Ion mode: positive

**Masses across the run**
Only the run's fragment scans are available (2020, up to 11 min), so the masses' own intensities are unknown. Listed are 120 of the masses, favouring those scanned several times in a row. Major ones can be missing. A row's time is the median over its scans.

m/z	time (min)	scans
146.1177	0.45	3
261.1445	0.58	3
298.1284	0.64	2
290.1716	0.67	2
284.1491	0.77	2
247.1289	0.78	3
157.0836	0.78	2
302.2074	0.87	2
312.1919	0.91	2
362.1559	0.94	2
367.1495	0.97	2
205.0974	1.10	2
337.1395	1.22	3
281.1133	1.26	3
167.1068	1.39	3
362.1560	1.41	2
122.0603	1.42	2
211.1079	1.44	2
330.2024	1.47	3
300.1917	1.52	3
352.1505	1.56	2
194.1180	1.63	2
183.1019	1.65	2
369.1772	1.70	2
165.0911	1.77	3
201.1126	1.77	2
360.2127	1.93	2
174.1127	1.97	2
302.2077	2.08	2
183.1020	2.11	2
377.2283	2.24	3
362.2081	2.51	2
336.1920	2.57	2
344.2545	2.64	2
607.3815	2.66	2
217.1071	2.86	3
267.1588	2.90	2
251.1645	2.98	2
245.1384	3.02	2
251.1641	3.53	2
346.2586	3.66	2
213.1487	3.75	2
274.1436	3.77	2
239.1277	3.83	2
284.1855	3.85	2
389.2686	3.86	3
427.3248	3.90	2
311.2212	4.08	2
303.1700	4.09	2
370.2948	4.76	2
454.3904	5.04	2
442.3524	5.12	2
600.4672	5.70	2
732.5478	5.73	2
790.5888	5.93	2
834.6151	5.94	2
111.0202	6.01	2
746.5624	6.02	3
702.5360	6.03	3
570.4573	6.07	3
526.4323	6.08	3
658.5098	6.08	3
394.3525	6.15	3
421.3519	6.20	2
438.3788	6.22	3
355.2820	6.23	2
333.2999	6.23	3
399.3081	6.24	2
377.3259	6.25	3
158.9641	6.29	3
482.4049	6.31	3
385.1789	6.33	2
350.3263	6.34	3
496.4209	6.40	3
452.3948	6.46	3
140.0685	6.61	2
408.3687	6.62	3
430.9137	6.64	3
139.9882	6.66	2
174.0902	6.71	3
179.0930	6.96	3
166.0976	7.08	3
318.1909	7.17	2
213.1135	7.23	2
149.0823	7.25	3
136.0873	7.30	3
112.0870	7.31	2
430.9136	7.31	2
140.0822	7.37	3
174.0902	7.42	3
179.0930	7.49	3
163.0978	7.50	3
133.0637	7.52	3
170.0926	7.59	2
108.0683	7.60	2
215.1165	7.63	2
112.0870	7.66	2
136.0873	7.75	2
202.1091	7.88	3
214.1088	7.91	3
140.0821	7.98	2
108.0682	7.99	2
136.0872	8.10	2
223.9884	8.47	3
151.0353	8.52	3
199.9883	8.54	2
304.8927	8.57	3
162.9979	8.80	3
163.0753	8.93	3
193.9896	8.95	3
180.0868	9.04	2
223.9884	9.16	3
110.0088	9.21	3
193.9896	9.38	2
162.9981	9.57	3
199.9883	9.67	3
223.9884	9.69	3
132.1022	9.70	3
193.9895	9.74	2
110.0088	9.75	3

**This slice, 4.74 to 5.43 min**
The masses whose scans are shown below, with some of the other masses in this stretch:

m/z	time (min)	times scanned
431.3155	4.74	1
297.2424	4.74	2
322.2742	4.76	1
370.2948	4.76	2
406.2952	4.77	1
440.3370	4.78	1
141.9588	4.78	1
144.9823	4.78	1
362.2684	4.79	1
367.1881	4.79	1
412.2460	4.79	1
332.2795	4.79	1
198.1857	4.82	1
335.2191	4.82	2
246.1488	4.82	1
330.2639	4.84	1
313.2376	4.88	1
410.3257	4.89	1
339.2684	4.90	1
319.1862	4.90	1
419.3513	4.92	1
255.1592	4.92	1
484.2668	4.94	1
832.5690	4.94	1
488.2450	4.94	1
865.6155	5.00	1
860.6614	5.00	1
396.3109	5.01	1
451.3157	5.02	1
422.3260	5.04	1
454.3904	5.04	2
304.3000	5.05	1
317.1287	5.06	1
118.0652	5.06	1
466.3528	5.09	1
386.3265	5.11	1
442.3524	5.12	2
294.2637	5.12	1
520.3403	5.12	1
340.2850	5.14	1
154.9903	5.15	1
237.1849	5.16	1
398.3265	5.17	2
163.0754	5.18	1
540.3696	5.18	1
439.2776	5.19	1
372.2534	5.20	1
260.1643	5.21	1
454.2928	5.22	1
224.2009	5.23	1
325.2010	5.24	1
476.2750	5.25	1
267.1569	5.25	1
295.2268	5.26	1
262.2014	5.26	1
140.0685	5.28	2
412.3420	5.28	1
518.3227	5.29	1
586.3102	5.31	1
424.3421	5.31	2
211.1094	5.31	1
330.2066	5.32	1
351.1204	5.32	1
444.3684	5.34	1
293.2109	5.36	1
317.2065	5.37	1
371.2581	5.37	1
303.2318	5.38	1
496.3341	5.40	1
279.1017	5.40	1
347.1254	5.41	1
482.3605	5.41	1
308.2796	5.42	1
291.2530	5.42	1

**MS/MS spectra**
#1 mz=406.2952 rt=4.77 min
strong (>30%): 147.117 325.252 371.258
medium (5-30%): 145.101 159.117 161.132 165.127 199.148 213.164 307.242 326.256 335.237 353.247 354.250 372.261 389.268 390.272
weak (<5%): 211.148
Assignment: Ion formula C24H40NO4+; adduct and structure open. Estimated probability 1.00.
Peak assignments: 389.268 C24H37O4+ | 371.258 C24H35O3+ | 353.247 C24H33O2+ | 335.237 C24H31O+ | 325.252 C23H33O+ | 307.242 C23H31+ | 213.164 C16H21+ | 211.148 C16H19+ | 199.148 C15H19+ | 165.127 C11H17O+ | 161.132 C12H17+ | 159.117 C12H15+ | 147.117 C11H15+ | 145.101 C11H13+

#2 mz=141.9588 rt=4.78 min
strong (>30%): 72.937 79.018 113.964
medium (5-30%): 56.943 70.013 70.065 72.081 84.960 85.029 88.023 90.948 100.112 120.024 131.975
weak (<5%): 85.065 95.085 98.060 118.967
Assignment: Likely iron adduct ion: FeC3H4NO2+. Estimated probability 0.97.

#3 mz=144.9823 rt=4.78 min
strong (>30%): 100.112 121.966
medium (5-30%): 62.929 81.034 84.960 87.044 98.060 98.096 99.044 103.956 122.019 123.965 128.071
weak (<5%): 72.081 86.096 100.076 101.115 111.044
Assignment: Reads as inorganic or metal-containing ion. This scan alone may not settle the call. Estimated probability 0.78.

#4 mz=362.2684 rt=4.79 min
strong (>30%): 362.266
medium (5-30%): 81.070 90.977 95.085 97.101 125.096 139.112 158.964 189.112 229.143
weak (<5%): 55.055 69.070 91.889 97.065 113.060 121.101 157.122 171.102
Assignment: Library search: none. No confident formula. Small ions: 171.102 C9H15O3+, 157.122 C9H17O2+, 139.112 C9H15O+, 125.096 C8H13O+, 121.101 C9H13+, 113.060 C6H9O2+, 97.101 C7H13+, 97.065 C6H9O+, 95.085 C7H11+, 81.070 C6H9+, 69.070 C5H9+, 55.055 C4H7+.

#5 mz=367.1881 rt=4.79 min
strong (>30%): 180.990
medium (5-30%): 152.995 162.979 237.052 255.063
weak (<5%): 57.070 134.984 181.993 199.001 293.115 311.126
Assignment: Ion C16H32O7P+, likely [M+H]+ of C16H31O7P; structure open. Estimated probability 0.94.
Ranked candidates for C16H31O7P [M+H]+: CCCCOC(=O)CC(C(=O)O)P(=O)(OCCCC)OCCCC (in silico): 7% | CCCCOC(=O)CC(C(=O)OCCCC)P(=O)(OCC)OCC (in silico): 5% | other: 88%
Peak assignments: 255.063 C8H16O7P+ | 237.052 C8H14O6P+ | 180.990 C4H6O6P+ | 162.979 C4H4O5P+ | 152.995 C3H6O5P+ | 134.984 C3H4O4P+

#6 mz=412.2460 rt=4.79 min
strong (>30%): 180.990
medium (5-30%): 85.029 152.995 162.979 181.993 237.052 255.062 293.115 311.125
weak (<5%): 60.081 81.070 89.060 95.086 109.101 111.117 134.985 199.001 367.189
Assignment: Ion C18H39NO7P+, likely [M+NH4]+ of C18H35O7P; structure open. Estimated probability 0.78.
Peak assignments: 367.189 C16H32O7P+ | 311.125 C12H24O7P+ | 255.062 C8H16O7P+ | 180.990 C4H6O6P+ | 162.979 C4H4O5P+ | 152.995 C3H6O5P+ | 109.101 C8H13+ | 95.086 C7H11+ | 89.060 C4H9O2+ | 85.029 C4H5O2+ | 81.070 C6H9+

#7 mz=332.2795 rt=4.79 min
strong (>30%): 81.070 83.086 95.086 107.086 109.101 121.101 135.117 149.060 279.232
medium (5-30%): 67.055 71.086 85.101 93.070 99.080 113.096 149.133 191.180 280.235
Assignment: Ion C18H38NO4+, likely [M+NH4]+ of C18H34O4; structure open. Estimated probability 0.97.
Peak assignments: 279.232 C18H31O2+ | 149.133 C11H17+ | 135.117 C10H15+ | 121.101 C9H13+ | 113.096 C7H13O+ | 109.101 C8H13+ | 107.086 C8H11+ | 99.080 C6H11O+ | 95.086 C7H11+ | 93.070 C7H9+ | 85.101 C6H13+ | 83.086 C6H11+ | 81.070 C6H9+ | 71.086 C5H11+ | 67.055 C5H7+

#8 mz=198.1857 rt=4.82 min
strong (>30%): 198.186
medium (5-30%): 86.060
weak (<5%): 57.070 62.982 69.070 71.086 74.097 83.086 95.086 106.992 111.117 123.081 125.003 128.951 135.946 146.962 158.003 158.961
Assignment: Ion C12H24NO+, likely [M+H]+ of C12H23NO; structure open. This scan alone may not settle the call. Estimated probability 0.81.
Peak assignments: 198.186 C12H24NO+ precursor | 111.117 C8H15+ | 95.086 C7H11+ | 86.060 C4H8NO+ | 83.086 C6H11+ | 74.097 C4H12N+ | 71.086 C5H11+ | 69.070 C5H9+ | 57.070 C4H9+

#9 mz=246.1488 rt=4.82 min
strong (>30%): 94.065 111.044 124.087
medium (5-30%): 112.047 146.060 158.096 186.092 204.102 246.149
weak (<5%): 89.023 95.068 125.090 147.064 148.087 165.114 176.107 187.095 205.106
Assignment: Ion C15H20NO2+, likely [M+H]+ of C15H19NO2; structure open. Estimated probability 0.78.
Peak assignments: 246.149 C15H20NO2+ precursor | 204.102 C12H14NO2+ | 186.092 C12H12NO+ | 158.096 C11H12N+ | 146.060 C9H8NO+ | 111.044 C6H7O2+ | 94.065 C6H8N+

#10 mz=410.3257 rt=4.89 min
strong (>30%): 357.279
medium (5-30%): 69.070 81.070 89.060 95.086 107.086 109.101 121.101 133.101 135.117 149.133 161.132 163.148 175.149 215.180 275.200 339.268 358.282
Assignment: Tentatively Hyodeoxycholic acid, CC(CCC(=O)O)C1CCC2C3CC(O)C4CC(O)CCC4(C)C3CCC12C or a related isomer (C24H40O4, [M+NH4]+). Estimated probability 0.52.
Peak assignments: 357.279 C24H37O2+ | 339.268 C24H35O+ | 215.180 C16H23+ | 175.149 C13H19+ | 163.148 C12H19+ | 161.132 C12H17+ | 149.133 C11H17+ | 135.117 C10H15+ | 133.101 C10H13+ | 121.101 C9H13+ | 109.101 C8H13+ | 107.086 C8H11+ | 95.086 C7H11+ | 81.070 C6H9+ | 69.070 C5H9+

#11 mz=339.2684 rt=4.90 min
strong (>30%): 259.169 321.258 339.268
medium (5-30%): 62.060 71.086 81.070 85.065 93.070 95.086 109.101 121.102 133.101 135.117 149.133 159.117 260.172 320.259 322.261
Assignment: Tentative composition C24H35O+. Estimated probability 0.81.
Peak assignments: 339.268 C24H35O+ precursor | 321.258 C24H33+ | 159.117 C12H15+ | 149.133 C11H17+ | 135.117 C10H15+ | 133.101 C10H13+ | 121.102 C9H13+ | 109.101 C8H13+ | 95.086 C7H11+ | 93.070 C7H9+ | 85.065 C5H9O+ | 81.070 C6H9+ | 71.086 C5H11+

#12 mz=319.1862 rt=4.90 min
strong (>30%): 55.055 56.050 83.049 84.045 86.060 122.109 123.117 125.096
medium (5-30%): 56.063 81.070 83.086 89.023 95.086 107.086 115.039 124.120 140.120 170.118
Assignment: Ion C14H27N2O6+, likely [M+NH4]+ of C14H23NO6; structure open. Another ion of the same compound would help confirm this. Estimated probability 0.88.
Peak assignments: 170.118 C9H16NO2+ | 125.096 C8H13O+ | 123.117 C9H15+ | 115.039 C5H7O3+ | 107.086 C8H11+ | 95.086 C7H11+ | 89.023 C3H5O3+ | 86.060 C4H8NO+ | 84.045 C4H6NO+ | 83.086 C6H11+ | 83.049 C5H7O+ | 81.070 C6H9+ | 56.050 C3H6N+ | 55.055 C4H7+

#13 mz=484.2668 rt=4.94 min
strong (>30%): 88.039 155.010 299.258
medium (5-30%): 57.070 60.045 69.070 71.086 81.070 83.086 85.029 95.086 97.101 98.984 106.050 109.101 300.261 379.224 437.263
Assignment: Tentatively the lipid LPS 15:0 (C21H42NO9P, [M+H]+). Estimated probability 0.59.
Peak assignments: 379.224 C18H36O6P+ | 299.258 C18H35O3+ | 155.010 C3H8O5P+ | 109.101 C8H13+ | 106.050 C3H8NO3+ | 98.984 H4O4P+ | 97.101 C7H13+ | 95.086 C7H11+ | 88.039 C3H6NO2+ | 85.029 C4H5O2+ | 83.086 C6H11+ | 81.070 C6H9+ | 71.086 C5H11+ | 69.070 C5H9+ | 60.045 C2H6NO+ | 57.070 C4H9+

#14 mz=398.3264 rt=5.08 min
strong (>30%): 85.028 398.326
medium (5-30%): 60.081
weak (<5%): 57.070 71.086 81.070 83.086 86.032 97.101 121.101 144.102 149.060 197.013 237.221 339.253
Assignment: Fragments are those of a acylcarnitine. Mass fits CAR 16:1, C23H43NO4, as [M+H]+. The chain is known only by its carbons and double bonds.
Peak assignments: 398.326 C23H44NO4+ precursor | 85.028 C4H5O2+ | 60.081 C3H10N+

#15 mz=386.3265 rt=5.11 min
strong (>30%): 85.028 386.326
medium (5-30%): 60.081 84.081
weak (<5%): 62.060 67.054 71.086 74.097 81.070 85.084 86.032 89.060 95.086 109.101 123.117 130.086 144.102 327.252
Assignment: [M+H]+ of CAR 15:0, C22H43NO4 (rule-based lipid annotation). The spectrum gives chain length, not branching or attachment site.
Peak assignments: 386.326 C22H44NO4+ precursor | 85.028 C4H5O2+ | 84.081 C5H10N+ | 60.081 C3H10N+

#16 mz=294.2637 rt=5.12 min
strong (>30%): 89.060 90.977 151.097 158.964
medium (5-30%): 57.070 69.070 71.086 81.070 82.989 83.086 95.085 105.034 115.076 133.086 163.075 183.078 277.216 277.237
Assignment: Ion C15H36NO4+, likely [M+NH4]+ of C15H32O4; structure open. Estimated probability 0.92. Class: Organooxygen compounds.
Ranked candidates for C15H32O4 [M+NH4]+: 2-[2-(2-nonoxyethoxy)ethoxy]ethanol, CCCCCCCCCOCCOCCOCCO: 49% | 2-[2-[2-(7-methyloctoxy)ethoxy]ethoxy]ethanol, CC(C)CCCCCCOCCOCCOCCO: 4% | 2-[2-[2-(6-methyloctoxy)ethoxy]ethoxy]ethanol, CCC(C)CCCCCOCCOCCOCCO: 4% | other: 43%
Peak assignments: 277.237 C15H33O4+ | 151.097 C6H15O4+ | 115.076 C6H11O2+ | 95.085 C7H11+ | 83.086 C6H11+ | 81.070 C6H9+ | 71.086 C5H11+ | 69.070 C5H9+ | 57.070 C4H9+

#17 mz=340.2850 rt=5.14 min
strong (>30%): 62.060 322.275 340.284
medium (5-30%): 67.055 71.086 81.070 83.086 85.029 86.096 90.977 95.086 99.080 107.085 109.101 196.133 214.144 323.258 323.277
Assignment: Ion C20H38NO3+, likely [M+H]+ of C20H37NO3; structure open. Estimated probability 0.93.
Peak assignments: 340.284 C20H38NO3+ precursor | 323.258 C20H35O3+ | 322.275 C20H36NO2+ | 214.144 C11H20NO3+ | 196.133 C11H18NO2+ | 109.101 C8H13+ | 107.085 C8H11+ | 99.080 C6H11O+ | 95.086 C7H11+ | 86.096 C5H12N+ | 85.029 C4H5O2+ | 83.086 C6H11+ | 81.070 C6H9+ | 71.086 C5H11+ | 67.055 C5H7+ | 62.060 C2H8NO+

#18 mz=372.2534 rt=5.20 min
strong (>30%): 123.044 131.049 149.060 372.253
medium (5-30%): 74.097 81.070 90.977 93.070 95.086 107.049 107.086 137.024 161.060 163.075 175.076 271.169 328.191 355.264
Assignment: Ion C23H34NO3+, likely [M+H]+ of C23H33NO3; structure open. Estimated probability 0.96.
Ranked candidates for C23H33NO3 [M+H]+: CC(C)CNC(=O)C=CC=CCCCCCCC=Cc1ccc(O)c(O)c1 (in silico): 18% | CC(C)CNC(=O)C=CCCCCCCCC=Cc1ccc2c(c1)OCO2: 3% | other: 79%
Peak assignments: 372.253 C23H34NO3+ precursor | 328.191 C20H26NO3+ | 271.169 C18H23O2+ | 175.076 C11H11O2+ | 163.075 C10H11O2+ | 161.060 C10H9O2+ | 149.060 C9H9O2+ | 137.024 C7H5O3+ | 131.049 C9H7O+ | 123.044 C7H7O2+ | 107.086 C8H11+ | 107.049 C7H7O+ | 95.086 C7H11+ | 93.070 C7H9+ | 81.070 C6H9+ | 74.097 C4H12N+

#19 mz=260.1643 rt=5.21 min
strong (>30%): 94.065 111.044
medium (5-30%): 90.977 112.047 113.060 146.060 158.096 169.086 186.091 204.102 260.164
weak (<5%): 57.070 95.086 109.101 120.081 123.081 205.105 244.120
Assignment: Ion formula C16H22NO2+; adduct and structure open. Estimated probability 0.95.
Peak assignments: 260.164 C16H22NO2+ precursor | 204.102 C12H14NO2+ | 186.091 C12H12NO+ | 158.096 C11H12N+ | 146.060 C9H8NO+ | 123.081 C8H11O+ | 113.060 C6H9O2+ | 111.044 C6H7O2+ | 95.086 C7H11+ | 94.065 C6H8N+ | 57.070 C4H9+

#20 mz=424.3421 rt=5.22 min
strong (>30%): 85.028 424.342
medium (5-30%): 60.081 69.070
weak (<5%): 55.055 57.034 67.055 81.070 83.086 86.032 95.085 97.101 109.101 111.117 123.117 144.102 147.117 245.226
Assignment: Ion formula C25H46NO4+; adduct and structure open. Estimated probability 1.00.
Peak assignments: 424.342 C25H46NO4+ precursor | 85.028 C4H5O2+ | 83.086 C6H11+ | 69.070 C5H9+ | 60.081 C3H10N+

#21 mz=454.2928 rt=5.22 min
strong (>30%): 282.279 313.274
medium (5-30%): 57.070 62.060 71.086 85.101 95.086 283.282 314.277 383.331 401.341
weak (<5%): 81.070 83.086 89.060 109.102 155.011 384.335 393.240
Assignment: Lipid: LPE 16:0 (C21H44NO7P, [M+H]+). The spectrum gives chain length, not branching or attachment site.
Peak assignments: 313.274 C19H37O3+ | 282.279 C18H36NO+ | 155.011 C3H8O5P+ | 95.086 C7H11+ | 85.101 C6H13+ | 81.070 C6H9+ | 71.086 C5H11+ | 62.060 C2H8NO+ | 57.070 C4H9+

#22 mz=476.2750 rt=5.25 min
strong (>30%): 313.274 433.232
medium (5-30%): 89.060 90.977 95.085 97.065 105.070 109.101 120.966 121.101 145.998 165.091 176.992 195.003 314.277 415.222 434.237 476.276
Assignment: Elutes with scan 21, and together they fit one molecule, C21H44NO7P, as [M+H]+ there and [M+Na]+ here. Tentative: LPE 16:0 (C21H44NO7P, [M+Na]+). The spectrum gives chain length, not branching or attachment site.
Peak assignments: 476.276 C21H44NNaO7P+ precursor | 433.232 C19H39NaO7P+ | 415.222 C19H37NaO6P+ | 313.274 C19H37O3+ | 195.003 C3H9NaO6P+ | 176.992 C3H7NaO5P+ | 145.998 C2H6NNaO3P+ | 109.101 C8H13+ | 95.085 C7H11+

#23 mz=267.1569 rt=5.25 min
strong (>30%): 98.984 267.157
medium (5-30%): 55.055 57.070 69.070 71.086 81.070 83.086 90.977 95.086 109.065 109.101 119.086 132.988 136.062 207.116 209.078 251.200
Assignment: Ion formula C13H24NaO4+; adduct and structure open. Another ion of the same compound would help confirm this. Estimated probability 0.91.
Peak assignments: 267.157 C13H24NaO4+ precursor | 209.078 C9H14NaO4+ | 119.086 C9H11+ | 109.101 C8H13+ | 109.065 C7H9O+ | 95.086 C7H11+ | 83.086 C6H11+ | 81.070 C6H9+ | 71.086 C5H11+ | 69.070 C5H9+ | 57.070 C4H9+ | 55.055 C4H7+

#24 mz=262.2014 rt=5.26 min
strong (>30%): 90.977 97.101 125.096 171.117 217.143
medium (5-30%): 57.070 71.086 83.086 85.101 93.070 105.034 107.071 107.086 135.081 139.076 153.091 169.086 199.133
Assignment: [M+NH4]+ of C13H24O4; best candidate, uncertain: Diethyl azelate, CCOC(=O)CCCCCCCC(=O)OCC. Estimated probability 0.68. Class: Fatty Acyls.
Ranked candidates for C13H24O4 [M+NH4]+: Diethyl azelate, CCOC(=O)CCCCCCCC(=O)OCC: 68% | other: 32%
Peak assignments: 217.143 C11H21O4+ | 199.133 C11H19O3+ | 139.076 C8H11O2+ | 135.081 C9H11O+ | 125.096 C8H13O+ | 107.086 C8H11+ | 107.071 C4H11O3+ | 105.034 C7H5O+ | 97.101 C7H13+ | 93.070 C7H9+ | 85.101 C6H13+ | 83.086 C6H11+ | 71.086 C5H11+ | 57.070 C4H9+

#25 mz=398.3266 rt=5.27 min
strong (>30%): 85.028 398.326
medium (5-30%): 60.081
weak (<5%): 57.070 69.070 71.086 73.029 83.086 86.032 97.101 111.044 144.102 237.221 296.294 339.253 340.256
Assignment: CAR 16:1, C23H43NO4, [M+H]+; acylcarnitine by its class-specific fragments.
Peak assignments: 398.326 C23H44NO4+ precursor | 339.253 C20H35O4+ | 85.028 C4H5O2+ | 60.081 C3H10N+

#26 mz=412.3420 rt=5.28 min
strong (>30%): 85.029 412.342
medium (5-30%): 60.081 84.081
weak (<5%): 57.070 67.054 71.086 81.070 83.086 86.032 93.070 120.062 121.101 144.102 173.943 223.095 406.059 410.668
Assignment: Ion formula C24H46NO4+; adduct and structure open. Estimated probability 1.00. Class: Fatty Acyls.
Peak assignments: 412.342 C24H46NO4+ precursor | 85.029 C4H5O2+ | 84.081 C5H10N+ | 60.081 C3H10N+

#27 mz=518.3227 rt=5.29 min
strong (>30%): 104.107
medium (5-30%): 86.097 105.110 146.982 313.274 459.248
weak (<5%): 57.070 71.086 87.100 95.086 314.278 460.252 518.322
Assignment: Lipid LPC 16:0 (C24H50NO7P, [M+Na]+), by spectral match. Branching and the place of the chain on the backbone are not determined.
Peak assignments: 518.322 C24H50NNaO7P+ precursor | 459.248 C21H41NaO7P+ | 313.274 C19H37O3+ | 146.982 C2H5NaO4P+ | 104.107 C5H14NO+ | 95.086 C7H11+ | 86.097 C5H12N+ | 71.086 C5H11+ | 57.070 C4H9+

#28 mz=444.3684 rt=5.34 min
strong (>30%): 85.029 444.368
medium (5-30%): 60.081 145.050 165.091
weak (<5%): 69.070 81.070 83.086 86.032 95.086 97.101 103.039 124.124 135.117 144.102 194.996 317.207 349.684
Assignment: acylcarnitine; CAR 18:0;O; C25H49NO5; [M+H]+. The places of the oxygens and of any double bond are not determined.
Peak assignments: 444.368 C25H50NO5+ precursor | 165.091 C10H13O2+ | 145.050 C6H9O4+ | 103.039 C4H7O3+ | 85.029 C4H5O2+ | 60.081 C3H10N+

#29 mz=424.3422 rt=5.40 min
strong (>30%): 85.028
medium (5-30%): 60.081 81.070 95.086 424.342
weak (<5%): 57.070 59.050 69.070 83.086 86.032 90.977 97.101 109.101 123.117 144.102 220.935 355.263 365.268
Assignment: Ion formula C25H46NO4+; adduct and structure open. Estimated probability 1.00. Class: Fatty Acyls.
Peak assignments: 424.342 C25H46NO4+ precursor | 95.086 C7H11+ | 85.028 C4H5O2+ | 81.070 C6H9+ | 60.081 C3H10N+

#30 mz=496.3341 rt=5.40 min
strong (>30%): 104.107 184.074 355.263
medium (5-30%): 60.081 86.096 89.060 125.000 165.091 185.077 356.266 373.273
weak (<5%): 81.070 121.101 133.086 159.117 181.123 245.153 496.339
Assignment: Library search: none. No confident formula. Small ions: 104.107 C5H14NO+, 89.060 C4H9O2+, 86.096 C5H12N+, 60.081 C3H10N+. Commonly read as 104.107 (choline), though other structures fit.

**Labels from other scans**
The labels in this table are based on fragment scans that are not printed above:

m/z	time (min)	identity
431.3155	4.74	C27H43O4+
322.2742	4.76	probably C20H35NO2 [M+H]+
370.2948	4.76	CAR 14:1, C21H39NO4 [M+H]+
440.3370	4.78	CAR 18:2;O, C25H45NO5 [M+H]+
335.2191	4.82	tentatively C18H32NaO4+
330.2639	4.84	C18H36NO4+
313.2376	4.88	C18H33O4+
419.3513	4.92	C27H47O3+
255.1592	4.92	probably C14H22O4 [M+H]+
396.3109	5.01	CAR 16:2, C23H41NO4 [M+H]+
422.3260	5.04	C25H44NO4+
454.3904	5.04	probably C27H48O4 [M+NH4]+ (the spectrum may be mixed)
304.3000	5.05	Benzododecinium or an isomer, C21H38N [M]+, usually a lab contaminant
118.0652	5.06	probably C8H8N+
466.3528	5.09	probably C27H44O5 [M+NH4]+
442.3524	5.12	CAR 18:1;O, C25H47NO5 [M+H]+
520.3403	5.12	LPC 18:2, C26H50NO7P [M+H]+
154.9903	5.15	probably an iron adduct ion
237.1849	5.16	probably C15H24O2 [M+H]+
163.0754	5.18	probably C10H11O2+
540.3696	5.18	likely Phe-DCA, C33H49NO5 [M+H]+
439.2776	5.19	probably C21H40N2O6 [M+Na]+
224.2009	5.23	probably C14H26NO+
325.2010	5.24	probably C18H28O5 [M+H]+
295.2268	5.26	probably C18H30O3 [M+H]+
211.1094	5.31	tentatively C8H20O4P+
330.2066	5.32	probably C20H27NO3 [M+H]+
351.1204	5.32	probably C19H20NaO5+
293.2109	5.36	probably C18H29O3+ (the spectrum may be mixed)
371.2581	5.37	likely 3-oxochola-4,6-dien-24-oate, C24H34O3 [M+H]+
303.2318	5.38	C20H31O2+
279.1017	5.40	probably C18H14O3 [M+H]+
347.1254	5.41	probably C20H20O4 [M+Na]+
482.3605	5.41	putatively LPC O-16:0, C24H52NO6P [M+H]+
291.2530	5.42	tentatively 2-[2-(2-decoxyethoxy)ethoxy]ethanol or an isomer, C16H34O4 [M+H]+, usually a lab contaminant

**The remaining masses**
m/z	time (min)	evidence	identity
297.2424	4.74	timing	probably [M+H-H2O]+ of the molecule that gives 332.2795 (C18H34O4)
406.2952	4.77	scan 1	C24H40NO4+
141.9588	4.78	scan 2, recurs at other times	probably an iron adduct ion (perhaps background, or a peak's tail)
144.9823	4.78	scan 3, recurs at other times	probably an inorganic or metal-containing ion (perhaps background, or a peak's tail)
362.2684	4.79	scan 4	unknown
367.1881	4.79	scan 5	probably C16H31O7P [M+H]+
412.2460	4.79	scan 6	probably C18H35O7P [M+NH4]+
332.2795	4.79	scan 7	probably C18H34O4 [M+NH4]+
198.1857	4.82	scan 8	probably C12H23NO [M+H]+
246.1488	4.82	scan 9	probably C15H19NO2 [M+H]+
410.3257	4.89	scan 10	tentatively Hyodeoxycholic acid or an isomer, C24H40O4 [M+NH4]+
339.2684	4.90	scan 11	tentatively C24H35O+
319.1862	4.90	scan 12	probably C14H23NO6 [M+NH4]+
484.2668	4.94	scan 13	tentatively LPS 15:0, C21H42NO9P [M+H]+
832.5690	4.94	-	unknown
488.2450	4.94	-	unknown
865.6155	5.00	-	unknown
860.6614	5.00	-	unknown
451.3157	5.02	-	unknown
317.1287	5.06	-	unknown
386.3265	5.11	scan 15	CAR 15:0, C22H43NO4 [M+H]+
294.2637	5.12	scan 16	probably C15H32O4 [M+NH4]+
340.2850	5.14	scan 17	probably C20H37NO3 [M+H]+
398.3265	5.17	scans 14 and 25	CAR 16:1, C23H43NO4 [M+H]+
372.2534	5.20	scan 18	probably C23H33NO3 [M+H]+
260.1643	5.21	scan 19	C16H22NO2+
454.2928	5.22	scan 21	LPE 16:0, C21H44NO7P [M+H]+
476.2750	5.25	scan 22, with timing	probably [M+Na]+ of the molecule that gives 454.2928 (LPE 16:0)
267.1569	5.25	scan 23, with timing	probably [M+Na]+ of the molecule that gives 262.2014 (tentatively Diethyl azelate), usually a lab contaminant
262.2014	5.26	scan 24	tentatively Diethyl azelate, C13H24O4 [M+NH4]+, usually a lab contaminant
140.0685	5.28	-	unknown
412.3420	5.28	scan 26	C24H46NO4+
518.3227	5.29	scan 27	putatively LPC 16:0, C24H50NO7P [M+Na]+
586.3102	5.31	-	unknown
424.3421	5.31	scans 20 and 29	C25H46NO4+
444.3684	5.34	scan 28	CAR 18:0;O, C25H49NO5 [M+H]+
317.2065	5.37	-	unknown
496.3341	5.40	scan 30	unknown
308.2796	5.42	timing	probably [M+NH4]+ of the molecule that gives 291.2530 (tentatively 2-[2-(2-decoxyethoxy)ethoxy]ethanol or an isomer), usually a lab contaminant

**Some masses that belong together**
- At 4.79 min, 2 masses probably come from one molecule, C18H34O4: 332.2795 [M+NH4]+ and 297.2424 [M+H-H2O]+.
- At 5.22 min, 2 masses probably come from one molecule, LPE 16:0 (C21H44NO7P): 454.2928 [M+H]+ and 476.2750 [M+Na]+.
- At 5.26 min, 2 masses probably come from one molecule, tentatively Diethyl azelate (C13H24O4), usually a lab contaminant: 262.2014 [M+NH4]+ and 267.1569 [M+Na]+.
- At 5.42 min, 2 masses probably come from one molecule, tentatively 2-[2-(2-decoxyethoxy)ethoxy]ethanol or an isomer (C16H34O4), usually a lab contaminant: 291.2530 [M+H]+ and 308.2796 [M+NH4]+.